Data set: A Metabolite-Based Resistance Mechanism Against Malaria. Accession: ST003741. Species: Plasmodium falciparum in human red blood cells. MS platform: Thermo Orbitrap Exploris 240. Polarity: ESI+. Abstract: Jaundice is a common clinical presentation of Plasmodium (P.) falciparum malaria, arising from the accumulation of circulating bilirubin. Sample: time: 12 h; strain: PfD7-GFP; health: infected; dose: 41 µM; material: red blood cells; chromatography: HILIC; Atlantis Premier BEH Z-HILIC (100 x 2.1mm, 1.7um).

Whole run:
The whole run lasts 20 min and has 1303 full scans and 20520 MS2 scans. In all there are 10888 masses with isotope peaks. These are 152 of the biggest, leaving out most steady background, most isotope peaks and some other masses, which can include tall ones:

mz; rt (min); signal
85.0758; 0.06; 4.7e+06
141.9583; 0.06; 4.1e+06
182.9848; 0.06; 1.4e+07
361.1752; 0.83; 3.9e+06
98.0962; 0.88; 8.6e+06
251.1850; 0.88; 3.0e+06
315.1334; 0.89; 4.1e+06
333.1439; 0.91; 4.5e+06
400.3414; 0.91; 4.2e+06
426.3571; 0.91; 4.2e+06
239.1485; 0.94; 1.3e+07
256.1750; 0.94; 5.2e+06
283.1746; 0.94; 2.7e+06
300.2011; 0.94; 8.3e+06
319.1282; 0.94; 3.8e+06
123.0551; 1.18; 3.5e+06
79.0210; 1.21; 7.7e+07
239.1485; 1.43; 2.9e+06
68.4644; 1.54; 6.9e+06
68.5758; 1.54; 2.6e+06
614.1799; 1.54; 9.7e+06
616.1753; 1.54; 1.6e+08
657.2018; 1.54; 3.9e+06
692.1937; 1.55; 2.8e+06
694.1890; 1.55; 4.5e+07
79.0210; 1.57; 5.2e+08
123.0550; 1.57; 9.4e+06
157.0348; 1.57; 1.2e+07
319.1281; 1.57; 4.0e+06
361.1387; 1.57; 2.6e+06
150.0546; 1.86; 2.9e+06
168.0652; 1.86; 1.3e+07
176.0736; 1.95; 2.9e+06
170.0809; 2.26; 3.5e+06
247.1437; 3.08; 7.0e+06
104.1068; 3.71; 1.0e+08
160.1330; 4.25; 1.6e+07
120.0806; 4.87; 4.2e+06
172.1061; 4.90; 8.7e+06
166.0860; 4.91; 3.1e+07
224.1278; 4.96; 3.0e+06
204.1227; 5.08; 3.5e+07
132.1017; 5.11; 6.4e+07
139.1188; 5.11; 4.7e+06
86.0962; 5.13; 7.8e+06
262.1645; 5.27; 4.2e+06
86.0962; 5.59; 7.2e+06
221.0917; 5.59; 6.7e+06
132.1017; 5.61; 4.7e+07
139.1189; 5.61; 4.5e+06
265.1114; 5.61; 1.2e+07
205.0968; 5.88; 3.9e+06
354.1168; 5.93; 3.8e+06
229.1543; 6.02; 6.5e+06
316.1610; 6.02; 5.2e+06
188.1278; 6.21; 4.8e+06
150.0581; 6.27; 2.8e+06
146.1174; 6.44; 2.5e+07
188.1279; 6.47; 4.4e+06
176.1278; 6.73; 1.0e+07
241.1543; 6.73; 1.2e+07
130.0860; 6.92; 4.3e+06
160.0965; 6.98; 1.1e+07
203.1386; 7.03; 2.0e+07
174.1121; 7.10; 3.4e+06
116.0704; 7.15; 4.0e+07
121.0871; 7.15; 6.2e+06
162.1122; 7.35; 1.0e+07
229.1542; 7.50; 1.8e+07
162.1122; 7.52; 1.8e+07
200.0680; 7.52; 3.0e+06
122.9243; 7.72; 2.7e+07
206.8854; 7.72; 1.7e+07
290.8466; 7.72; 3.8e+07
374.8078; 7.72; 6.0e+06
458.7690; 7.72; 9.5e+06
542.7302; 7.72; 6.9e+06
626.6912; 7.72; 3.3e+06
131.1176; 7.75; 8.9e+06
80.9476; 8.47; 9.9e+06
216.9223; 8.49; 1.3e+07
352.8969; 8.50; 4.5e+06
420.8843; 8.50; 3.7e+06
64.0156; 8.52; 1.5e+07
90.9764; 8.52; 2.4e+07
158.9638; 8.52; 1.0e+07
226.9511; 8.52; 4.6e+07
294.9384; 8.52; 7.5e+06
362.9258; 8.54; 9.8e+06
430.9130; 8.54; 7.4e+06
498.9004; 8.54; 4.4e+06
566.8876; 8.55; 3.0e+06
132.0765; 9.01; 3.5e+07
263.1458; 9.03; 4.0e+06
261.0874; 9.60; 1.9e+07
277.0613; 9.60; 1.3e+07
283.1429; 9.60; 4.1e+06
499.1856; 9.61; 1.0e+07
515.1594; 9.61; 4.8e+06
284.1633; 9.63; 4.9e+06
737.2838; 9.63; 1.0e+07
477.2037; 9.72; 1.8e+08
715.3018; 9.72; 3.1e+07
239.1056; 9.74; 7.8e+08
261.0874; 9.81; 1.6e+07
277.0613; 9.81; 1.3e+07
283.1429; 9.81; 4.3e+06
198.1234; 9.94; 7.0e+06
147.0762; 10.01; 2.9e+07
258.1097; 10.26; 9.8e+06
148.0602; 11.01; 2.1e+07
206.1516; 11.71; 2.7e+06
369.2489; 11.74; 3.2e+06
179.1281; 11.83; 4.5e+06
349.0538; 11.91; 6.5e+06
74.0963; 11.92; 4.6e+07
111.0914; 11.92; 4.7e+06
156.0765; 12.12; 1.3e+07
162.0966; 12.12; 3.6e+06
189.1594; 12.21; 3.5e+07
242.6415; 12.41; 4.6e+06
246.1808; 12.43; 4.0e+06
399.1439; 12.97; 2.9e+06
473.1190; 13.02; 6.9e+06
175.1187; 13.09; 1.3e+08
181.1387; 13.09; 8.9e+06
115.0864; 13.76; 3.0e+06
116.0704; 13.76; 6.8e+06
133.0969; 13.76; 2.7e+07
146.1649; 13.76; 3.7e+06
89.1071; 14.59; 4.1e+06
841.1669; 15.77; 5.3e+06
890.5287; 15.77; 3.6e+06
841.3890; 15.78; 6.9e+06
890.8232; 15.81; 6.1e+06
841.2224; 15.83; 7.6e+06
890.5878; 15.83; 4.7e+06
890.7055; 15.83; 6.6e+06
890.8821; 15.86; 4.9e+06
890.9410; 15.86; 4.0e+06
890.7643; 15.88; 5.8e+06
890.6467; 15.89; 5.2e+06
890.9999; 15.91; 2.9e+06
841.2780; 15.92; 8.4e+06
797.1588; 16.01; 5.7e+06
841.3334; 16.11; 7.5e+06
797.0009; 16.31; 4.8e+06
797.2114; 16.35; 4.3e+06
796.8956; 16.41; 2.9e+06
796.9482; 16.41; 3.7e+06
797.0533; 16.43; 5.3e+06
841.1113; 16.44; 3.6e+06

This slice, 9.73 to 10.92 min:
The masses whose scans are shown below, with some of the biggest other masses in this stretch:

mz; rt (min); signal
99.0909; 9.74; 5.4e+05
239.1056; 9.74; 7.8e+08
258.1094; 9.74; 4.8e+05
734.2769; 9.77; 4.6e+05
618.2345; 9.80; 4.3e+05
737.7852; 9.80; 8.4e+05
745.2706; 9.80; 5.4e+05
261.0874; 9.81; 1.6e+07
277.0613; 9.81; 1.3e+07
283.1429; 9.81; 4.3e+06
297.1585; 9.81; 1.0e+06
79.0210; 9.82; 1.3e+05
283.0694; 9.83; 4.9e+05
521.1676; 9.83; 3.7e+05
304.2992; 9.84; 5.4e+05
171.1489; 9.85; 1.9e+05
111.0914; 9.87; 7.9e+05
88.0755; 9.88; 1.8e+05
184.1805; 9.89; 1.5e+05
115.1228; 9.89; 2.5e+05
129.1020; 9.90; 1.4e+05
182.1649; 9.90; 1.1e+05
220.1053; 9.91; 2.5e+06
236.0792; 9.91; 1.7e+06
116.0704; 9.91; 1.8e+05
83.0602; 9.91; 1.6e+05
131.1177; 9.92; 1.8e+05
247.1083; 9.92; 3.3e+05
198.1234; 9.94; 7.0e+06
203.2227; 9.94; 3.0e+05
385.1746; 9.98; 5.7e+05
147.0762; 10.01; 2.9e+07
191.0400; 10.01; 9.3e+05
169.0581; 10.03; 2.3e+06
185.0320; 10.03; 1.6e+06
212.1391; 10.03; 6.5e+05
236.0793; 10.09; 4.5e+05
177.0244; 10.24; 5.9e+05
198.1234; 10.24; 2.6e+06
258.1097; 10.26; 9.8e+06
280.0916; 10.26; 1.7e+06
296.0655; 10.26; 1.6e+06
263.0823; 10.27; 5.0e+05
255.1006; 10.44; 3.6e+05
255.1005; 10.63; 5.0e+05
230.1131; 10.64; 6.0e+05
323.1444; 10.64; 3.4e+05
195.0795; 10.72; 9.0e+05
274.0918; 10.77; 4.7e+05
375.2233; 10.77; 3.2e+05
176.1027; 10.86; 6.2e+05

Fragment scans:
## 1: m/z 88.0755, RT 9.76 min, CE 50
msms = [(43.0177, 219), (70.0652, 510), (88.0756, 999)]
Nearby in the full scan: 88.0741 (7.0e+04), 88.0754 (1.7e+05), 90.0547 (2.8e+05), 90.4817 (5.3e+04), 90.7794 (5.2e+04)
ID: The ion is C4H10NO+. Possibly formed in the source.
Peak assignments: 43.0177 C2H3O+ loss of C2H7N; 70.0652 C4H8N+ loss of H2O; 88.0756 C4H10NO+ (precursor)

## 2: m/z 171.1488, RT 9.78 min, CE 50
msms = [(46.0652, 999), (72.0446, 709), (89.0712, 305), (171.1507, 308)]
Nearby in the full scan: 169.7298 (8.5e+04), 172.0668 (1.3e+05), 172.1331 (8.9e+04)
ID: C9H19N2O+; most likely C9H18N2O as [M+H]+. No structure assigned.
Ranked candidates for C9H18N2O [M+H]+: 3-Cyclohexyl-1,1-dimethylurea, CN(C)C(=O)NC1CCCCC1 (15%); not listed (85%)
Peak assignments: 46.0652 C2H8N+; 72.0446 C3H6NO+ loss of C6H13N; 89.0712 C3H9N2O+ loss of C6H10; 171.1507 C9H19N2O+ (precursor)

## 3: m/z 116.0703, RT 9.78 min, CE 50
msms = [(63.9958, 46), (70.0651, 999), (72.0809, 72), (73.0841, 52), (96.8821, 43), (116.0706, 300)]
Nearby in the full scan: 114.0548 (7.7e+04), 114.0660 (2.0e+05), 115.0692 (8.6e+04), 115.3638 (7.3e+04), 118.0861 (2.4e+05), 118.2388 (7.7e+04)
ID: [M+H]+ of C5H9NO2: Proline, O=C(O)C1CCCN1.
Ranked candidates for C5H9NO2 [M+H]+: Proline, O=C(O)C1CCCN1 (96%); not listed (4%)
Peak assignments: 70.0651 C4H8N+ pyrrolinium (proline/pyrrolidine immonium); 72.0809 C4H10N+ loss of CO2; 116.0706 C5H10NO2+ (precursor)

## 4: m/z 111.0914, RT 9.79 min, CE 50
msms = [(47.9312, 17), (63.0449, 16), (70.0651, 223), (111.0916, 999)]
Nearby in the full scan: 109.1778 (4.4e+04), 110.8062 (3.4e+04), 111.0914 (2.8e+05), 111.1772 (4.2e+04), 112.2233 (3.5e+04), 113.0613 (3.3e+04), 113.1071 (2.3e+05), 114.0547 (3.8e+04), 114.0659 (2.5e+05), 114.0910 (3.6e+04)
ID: The ion is C6H11N2+.
Peak assignments: 70.0651 C4H8N+ loss of C2H3N; 111.0916 C6H11N2+ (precursor)

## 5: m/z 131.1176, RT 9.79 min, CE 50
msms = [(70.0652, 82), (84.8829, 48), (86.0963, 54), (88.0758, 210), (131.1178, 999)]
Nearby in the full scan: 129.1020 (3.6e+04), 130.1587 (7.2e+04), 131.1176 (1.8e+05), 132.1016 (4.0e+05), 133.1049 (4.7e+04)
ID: The ion is C6H15N2O+. Possibly formed in the source.
Peak assignments: 70.0652 C4H8N+ loss of C2H7NO; 86.0963 C5H12N+ loss of CH3NO; 88.0758 C4H10NO+ loss of C2H5N; 131.1178 C6H15N2O+ (precursor)

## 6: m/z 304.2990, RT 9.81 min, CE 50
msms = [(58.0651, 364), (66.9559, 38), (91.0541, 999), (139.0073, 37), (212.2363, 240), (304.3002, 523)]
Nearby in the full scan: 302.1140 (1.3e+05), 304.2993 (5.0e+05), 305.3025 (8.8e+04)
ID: [M]+ of C21H38N: Benzododecinium, CCCCCCCCCCCC[N+](C)(C)Cc1ccccc1, or an isomer much like it.
Peak assignments: 58.0651 C3H8N+; 91.0541 C7H7+; 212.2363 C14H30N+ loss of C7H8; 304.3002 C21H38N+ (precursor)

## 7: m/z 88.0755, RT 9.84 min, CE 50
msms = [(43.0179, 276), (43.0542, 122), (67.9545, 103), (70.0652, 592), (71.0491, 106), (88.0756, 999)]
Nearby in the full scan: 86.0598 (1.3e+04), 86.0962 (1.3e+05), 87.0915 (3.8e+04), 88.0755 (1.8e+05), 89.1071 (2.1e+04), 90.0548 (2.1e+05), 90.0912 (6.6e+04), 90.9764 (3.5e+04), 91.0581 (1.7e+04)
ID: The ion is C4H10NO+.
Peak assignments: 43.0179 C2H3O+ loss of C2H7N; 43.0542 C3H7+ loss of CH3NO; 70.0652 C4H8N+ loss of H2O; 71.0491 C4H7O+ loss of NH3; 88.0756 C4H10NO+ (precursor)

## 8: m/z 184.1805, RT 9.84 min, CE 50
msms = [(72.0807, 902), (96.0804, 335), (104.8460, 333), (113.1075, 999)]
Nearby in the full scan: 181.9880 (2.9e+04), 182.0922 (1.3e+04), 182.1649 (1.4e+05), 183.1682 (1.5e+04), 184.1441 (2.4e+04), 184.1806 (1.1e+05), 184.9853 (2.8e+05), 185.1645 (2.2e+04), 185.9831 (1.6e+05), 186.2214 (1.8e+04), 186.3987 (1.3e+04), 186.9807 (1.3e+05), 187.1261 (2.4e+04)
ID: The ion is C10H22N3+.
Peak assignments: 72.0807 C4H10N+; 96.0804 C6H10N+ loss of C4H12N2; 113.1075 C6H13N2+ loss of C4H9N

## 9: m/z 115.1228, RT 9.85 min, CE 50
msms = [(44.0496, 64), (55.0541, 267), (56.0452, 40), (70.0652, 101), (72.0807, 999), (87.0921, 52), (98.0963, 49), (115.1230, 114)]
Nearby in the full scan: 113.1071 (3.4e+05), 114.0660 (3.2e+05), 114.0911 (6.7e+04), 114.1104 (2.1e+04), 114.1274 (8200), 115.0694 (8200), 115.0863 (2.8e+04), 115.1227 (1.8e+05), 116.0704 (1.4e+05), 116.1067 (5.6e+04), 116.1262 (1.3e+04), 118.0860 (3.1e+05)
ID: C6H15N2+; most likely C6H14N2 as [M+H]+. No structure assigned.
Ranked candidates for C6H14N2 [M+H]+: 2,4,5-trimethylimidazolidine, CC1NC(C)C(C)N1 (5%); 2-methyl-1,3-diazepane, CC1NCCCCN1 (4%); N'-ethenylbutane-1,4-diamine, C=CNCCCCN (4%); 2-(aziridin-1-yl)-2-methylpropan-1-amine, CC(C)(CN)N1CC1 (3%); not listed (84%)
Peak assignments: 44.0496 C2H6N+ loss of C4H9N; 55.0541 C4H7+ loss of C2H8N2; 70.0652 C4H8N+ loss of C2H7N; 72.0807 C4H10N+ loss of C2H5N; 87.0921 C4H11N2+ loss of C2H4; 98.0963 C6H12N+ loss of NH3; 115.1230 C6H15N2+ (precursor)

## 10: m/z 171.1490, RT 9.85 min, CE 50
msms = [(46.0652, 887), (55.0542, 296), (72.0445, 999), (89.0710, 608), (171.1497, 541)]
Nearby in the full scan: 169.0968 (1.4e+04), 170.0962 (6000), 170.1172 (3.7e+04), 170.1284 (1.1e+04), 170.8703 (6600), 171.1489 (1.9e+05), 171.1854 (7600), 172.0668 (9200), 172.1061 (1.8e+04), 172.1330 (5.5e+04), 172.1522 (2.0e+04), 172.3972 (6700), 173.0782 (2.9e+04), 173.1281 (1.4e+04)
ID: [M+H]+ of C9H18N2O: 3-Cyclohexyl-1,1-dimethylurea, CN(C)C(=O)NC1CCCCC1.
Ranked candidates for C9H18N2O [M+H]+: 3-Cyclohexyl-1,1-dimethylurea, CN(C)C(=O)NC1CCCCC1 (92%); not listed (8%)
Peak assignments: 46.0652 C2H8N+; 55.0542 C4H7+; 72.0445 C3H6NO+ loss of C6H13N; 89.0710 C3H9N2O+ loss of C6H10; 171.1497 C9H19N2O+ (precursor)

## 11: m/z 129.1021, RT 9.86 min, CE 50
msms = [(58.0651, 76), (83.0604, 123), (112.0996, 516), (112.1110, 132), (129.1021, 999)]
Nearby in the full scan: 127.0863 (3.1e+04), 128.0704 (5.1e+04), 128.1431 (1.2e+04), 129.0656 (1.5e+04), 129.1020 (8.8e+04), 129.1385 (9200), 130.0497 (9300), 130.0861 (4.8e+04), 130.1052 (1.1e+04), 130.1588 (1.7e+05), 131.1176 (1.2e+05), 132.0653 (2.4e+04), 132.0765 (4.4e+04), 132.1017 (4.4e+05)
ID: The ion is C6H13N2O+.
Ranked candidates for C6H12N2O [M+H]+: 1-oxido-4-aza-1-azoniabicyclo[2.2.2]octane, [O-][N+]12CCN(CC1)CC2 (22%); 6-hydroxy-1,6-diazabicyclo[3.2.1]octane, ON1CN2CCCC1C2 (4%); not listed (74%)
Peak assignments: 58.0651 C3H8N+ loss of C3H5NO; 83.0604 C4H7N2+ loss of C2H6O; 129.1021 C6H13N2O+ (precursor)

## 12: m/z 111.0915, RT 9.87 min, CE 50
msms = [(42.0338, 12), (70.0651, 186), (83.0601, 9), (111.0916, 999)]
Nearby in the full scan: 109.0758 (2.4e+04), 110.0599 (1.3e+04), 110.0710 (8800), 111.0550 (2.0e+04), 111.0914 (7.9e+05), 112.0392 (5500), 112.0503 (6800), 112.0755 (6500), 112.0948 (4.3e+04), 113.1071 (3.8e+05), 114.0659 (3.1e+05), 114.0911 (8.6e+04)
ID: The ion is C6H11N2+.
Peak assignments: 42.0338 C2H4N+ loss of C4H7N; 70.0651 C4H8N+ loss of C2H3N; 83.0601 C4H7N2+ loss of C2H4; 111.0916 C6H11N2+ (precursor)

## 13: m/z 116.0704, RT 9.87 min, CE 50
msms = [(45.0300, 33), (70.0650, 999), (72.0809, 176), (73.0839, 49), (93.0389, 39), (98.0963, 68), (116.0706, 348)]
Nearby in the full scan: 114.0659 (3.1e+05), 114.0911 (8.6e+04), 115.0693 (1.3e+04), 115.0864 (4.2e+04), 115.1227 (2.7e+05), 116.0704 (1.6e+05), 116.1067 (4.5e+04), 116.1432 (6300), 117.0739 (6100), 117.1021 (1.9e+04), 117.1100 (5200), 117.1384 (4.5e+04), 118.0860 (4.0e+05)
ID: [M+H]+ of C5H9NO2: Proline, O=C(O)C1CCCN1.
Ranked candidates for C5H9NO2 [M+H]+: Proline, O=C(O)C1CCCN1 (95%); not listed (5%)
Peak assignments: 70.0650 C4H8N+ pyrrolinium (proline/pyrrolidine immonium); 72.0809 C4H10N+ loss of CO2; 116.0706 C5H10NO2+ (precursor)

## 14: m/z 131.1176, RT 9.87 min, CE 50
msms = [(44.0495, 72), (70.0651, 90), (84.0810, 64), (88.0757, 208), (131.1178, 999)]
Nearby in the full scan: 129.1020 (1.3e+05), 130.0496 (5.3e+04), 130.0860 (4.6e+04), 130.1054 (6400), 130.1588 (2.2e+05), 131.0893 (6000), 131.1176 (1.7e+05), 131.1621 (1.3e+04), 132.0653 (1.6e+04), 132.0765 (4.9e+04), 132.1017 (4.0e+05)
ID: The ion is C6H15N2O+. Possibly formed in the source.
Peak assignments: 44.0495 C2H6N+ loss of C4H9NO; 70.0651 C4H8N+ loss of C2H7NO; 84.0810 C5H10N+ loss of CH5NO; 88.0757 C4H10NO+ loss of C2H5N; 131.1178 C6H15N2O+ (precursor)

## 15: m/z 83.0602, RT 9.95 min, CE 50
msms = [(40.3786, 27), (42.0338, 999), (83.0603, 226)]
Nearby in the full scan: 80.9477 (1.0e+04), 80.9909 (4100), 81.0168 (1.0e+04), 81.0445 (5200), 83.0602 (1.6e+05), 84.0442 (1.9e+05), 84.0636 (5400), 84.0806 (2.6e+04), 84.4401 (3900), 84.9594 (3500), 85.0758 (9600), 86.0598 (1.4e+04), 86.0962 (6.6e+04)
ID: The ion is C4H7N2+. This scan alone may not settle the call.
Peak assignments: 42.0338 C2H4N+ loss of C2H3N; 83.0603 C4H7N2+ (precursor)

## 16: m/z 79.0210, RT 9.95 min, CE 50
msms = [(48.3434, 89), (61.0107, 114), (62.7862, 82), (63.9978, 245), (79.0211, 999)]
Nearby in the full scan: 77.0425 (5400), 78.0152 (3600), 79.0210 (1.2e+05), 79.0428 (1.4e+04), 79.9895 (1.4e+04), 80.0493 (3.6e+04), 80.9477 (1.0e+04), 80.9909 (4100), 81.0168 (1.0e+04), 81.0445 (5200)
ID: [M+H]+ of C2H6OS: Dimethyl sulfoxide, C[S+](C)[O-].
Ranked candidates for C2H6OS [M+H]+: Dimethyl sulfoxide, C[S+](C)[O-] (90%); not listed (10%)
Peak assignments: 61.0107 C2H5S+ loss of H2O; 79.0211 C2H7OS+ (precursor)

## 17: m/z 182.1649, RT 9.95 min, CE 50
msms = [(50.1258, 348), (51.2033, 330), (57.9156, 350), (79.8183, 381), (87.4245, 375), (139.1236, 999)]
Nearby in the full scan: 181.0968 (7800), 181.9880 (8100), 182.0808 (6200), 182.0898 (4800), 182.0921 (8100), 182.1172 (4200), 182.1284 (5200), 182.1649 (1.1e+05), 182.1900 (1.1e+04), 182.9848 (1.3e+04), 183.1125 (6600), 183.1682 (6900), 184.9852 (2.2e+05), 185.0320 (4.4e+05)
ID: The ion is C10H20N3+. This scan alone may not settle the call. Much of the strong signal is not assigned to this ion.

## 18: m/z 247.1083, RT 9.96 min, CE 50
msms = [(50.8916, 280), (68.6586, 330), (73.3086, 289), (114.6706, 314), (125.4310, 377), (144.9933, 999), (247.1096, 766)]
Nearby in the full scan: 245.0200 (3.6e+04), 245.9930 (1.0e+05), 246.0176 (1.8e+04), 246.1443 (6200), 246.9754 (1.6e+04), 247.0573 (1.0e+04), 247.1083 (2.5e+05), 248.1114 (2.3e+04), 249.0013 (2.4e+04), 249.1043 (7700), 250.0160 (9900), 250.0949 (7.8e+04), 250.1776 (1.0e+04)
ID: The ion is C8H20N2NaO3S+. Another ion of the same compound would help confirm this.

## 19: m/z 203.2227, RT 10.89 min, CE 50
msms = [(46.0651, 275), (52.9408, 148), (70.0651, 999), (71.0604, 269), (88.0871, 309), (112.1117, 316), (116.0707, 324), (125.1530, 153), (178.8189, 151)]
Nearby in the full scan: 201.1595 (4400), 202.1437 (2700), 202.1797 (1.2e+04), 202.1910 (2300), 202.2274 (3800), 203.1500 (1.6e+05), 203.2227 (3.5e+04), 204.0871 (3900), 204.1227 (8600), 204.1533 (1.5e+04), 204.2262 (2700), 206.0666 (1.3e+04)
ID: The ion is C10H27N4+.
Ranked candidates for C10H26N4 [M+H]+: Spermine, NCCCNCCCCNCCCN (20%); not listed (80%)
Peak assignments: 46.0651 C2H8N+; 70.0651 C4H8N+; 71.0604 C3H7N2+; 88.0871 C3H10N3+

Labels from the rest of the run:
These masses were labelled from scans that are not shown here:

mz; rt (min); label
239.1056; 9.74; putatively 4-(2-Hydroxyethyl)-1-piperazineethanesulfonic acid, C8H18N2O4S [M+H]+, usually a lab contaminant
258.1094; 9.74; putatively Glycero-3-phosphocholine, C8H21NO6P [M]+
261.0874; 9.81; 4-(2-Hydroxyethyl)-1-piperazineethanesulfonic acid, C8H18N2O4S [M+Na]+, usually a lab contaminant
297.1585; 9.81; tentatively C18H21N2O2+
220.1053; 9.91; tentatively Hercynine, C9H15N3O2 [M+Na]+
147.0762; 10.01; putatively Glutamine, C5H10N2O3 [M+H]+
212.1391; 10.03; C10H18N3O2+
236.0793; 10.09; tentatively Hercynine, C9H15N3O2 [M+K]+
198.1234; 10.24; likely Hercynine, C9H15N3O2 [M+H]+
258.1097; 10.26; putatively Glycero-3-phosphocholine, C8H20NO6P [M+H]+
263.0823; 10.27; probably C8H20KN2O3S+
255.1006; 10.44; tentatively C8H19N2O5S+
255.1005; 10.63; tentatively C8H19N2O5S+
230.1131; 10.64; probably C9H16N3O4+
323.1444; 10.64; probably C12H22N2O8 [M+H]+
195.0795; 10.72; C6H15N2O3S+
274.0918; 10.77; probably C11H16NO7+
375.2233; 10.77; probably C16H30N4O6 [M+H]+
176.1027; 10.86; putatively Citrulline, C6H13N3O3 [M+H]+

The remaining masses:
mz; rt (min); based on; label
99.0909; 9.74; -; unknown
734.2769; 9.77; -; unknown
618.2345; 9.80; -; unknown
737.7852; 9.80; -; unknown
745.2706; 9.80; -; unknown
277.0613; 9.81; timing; probably [M+K]+ of the molecule that gives 261.0874 (C8H18N2O4S), usually a lab contaminant
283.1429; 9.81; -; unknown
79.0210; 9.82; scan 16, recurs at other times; Dimethyl sulfoxide, C2H6OS [M+H]+, usually a lab contaminant (perhaps background, or a peak's tail)
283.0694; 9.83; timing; probably [M+2Na-H]+ of the molecule that gives 261.0874 (C8H18N2O4S), usually a lab contaminant
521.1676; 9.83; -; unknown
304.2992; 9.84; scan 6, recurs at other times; Benzododecinium or an isomer, C21H38N [M]+, usually a lab contaminant (perhaps background, or a peak's tail)
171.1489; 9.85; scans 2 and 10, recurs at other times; 3-Cyclohexyl-1,1-dimethylurea, C9H18N2O [M+H]+ (perhaps background, or a peak's tail)
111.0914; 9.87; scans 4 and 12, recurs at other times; C6H11N2+ (perhaps background, or a peak's tail)
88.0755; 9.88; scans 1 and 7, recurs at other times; C4H10NO+ (perhaps background, or a peak's tail)
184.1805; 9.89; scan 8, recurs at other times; C10H22N3+ (perhaps background, or a peak's tail)
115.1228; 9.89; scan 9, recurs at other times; probably C6H14N2 [M+H]+ (perhaps background, or a peak's tail)
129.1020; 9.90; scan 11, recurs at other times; C6H13N2O+ (perhaps background, or a peak's tail)
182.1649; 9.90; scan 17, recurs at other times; probably C10H20N3+ (the spectrum may be mixed) (perhaps background, or a peak's tail)
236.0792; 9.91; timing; probably [M+K]+ of the molecule that gives 220.1053 (tentatively Hercynine)
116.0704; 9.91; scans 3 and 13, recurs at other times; Proline, C5H9NO2 [M+H]+ (perhaps background, or a peak's tail)
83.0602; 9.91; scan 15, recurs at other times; probably C4H7N2+ (perhaps background, or a peak's tail)
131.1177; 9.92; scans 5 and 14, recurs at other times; C6H15N2O+ (perhaps background, or a peak's tail)
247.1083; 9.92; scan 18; probably C8H20N2NaO3S+
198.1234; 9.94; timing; probably [M+H]+ of the molecule that gives 220.1053 (tentatively Hercynine)
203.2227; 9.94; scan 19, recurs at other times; C10H27N4+ (perhaps background, or a peak's tail)
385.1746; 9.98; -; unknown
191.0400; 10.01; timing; probably [M+2Na-H]+ of the molecule that gives 147.0762 (putatively Glutamine)
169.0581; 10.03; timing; probably [M+Na]+ of the molecule that gives 147.0762 (putatively Glutamine)
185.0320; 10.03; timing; probably [M+K]+ of the molecule that gives 147.0762 (putatively Glutamine)
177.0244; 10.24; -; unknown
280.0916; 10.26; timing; probably [M+Na]+ of the molecule that gives 258.1097 (putatively Glycero-3-phosphocholine)
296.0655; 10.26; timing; probably [M+K]+ of the molecule that gives 258.1097 (putatively Glycero-3-phosphocholine)

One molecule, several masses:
- At 9.81 min, 3 masses probably come from one molecule, 4-(2-Hydroxyethyl)-1-piperazineethanesulfonic acid (C8H18N2O4S), usually a lab contaminant: 261.0874 [M+Na]+, 277.0613 [M+K]+ and 283.0694 [M+2Na-H]+.
- At 9.91 min, 3 masses probably come from one molecule, tentatively Hercynine (C9H15N3O2): 220.1053 [M+Na]+, 198.1234 [M+H]+ and 236.0792 [M+K]+.
- At 10.01 min, 4 masses probably come from one molecule, putatively Glutamine (C5H10N2O3): 147.0762 [M+H]+, 169.0581 [M+Na]+, 185.0320 [M+K]+ and 191.0400 [M+2Na-H]+.
- At 10.26 min, 3 masses probably come from one molecule, putatively Glycero-3-phosphocholine (C8H20NO6P): 258.1097 [M+H]+, 280.0916 [M+Na]+ and 296.0655 [M+K]+.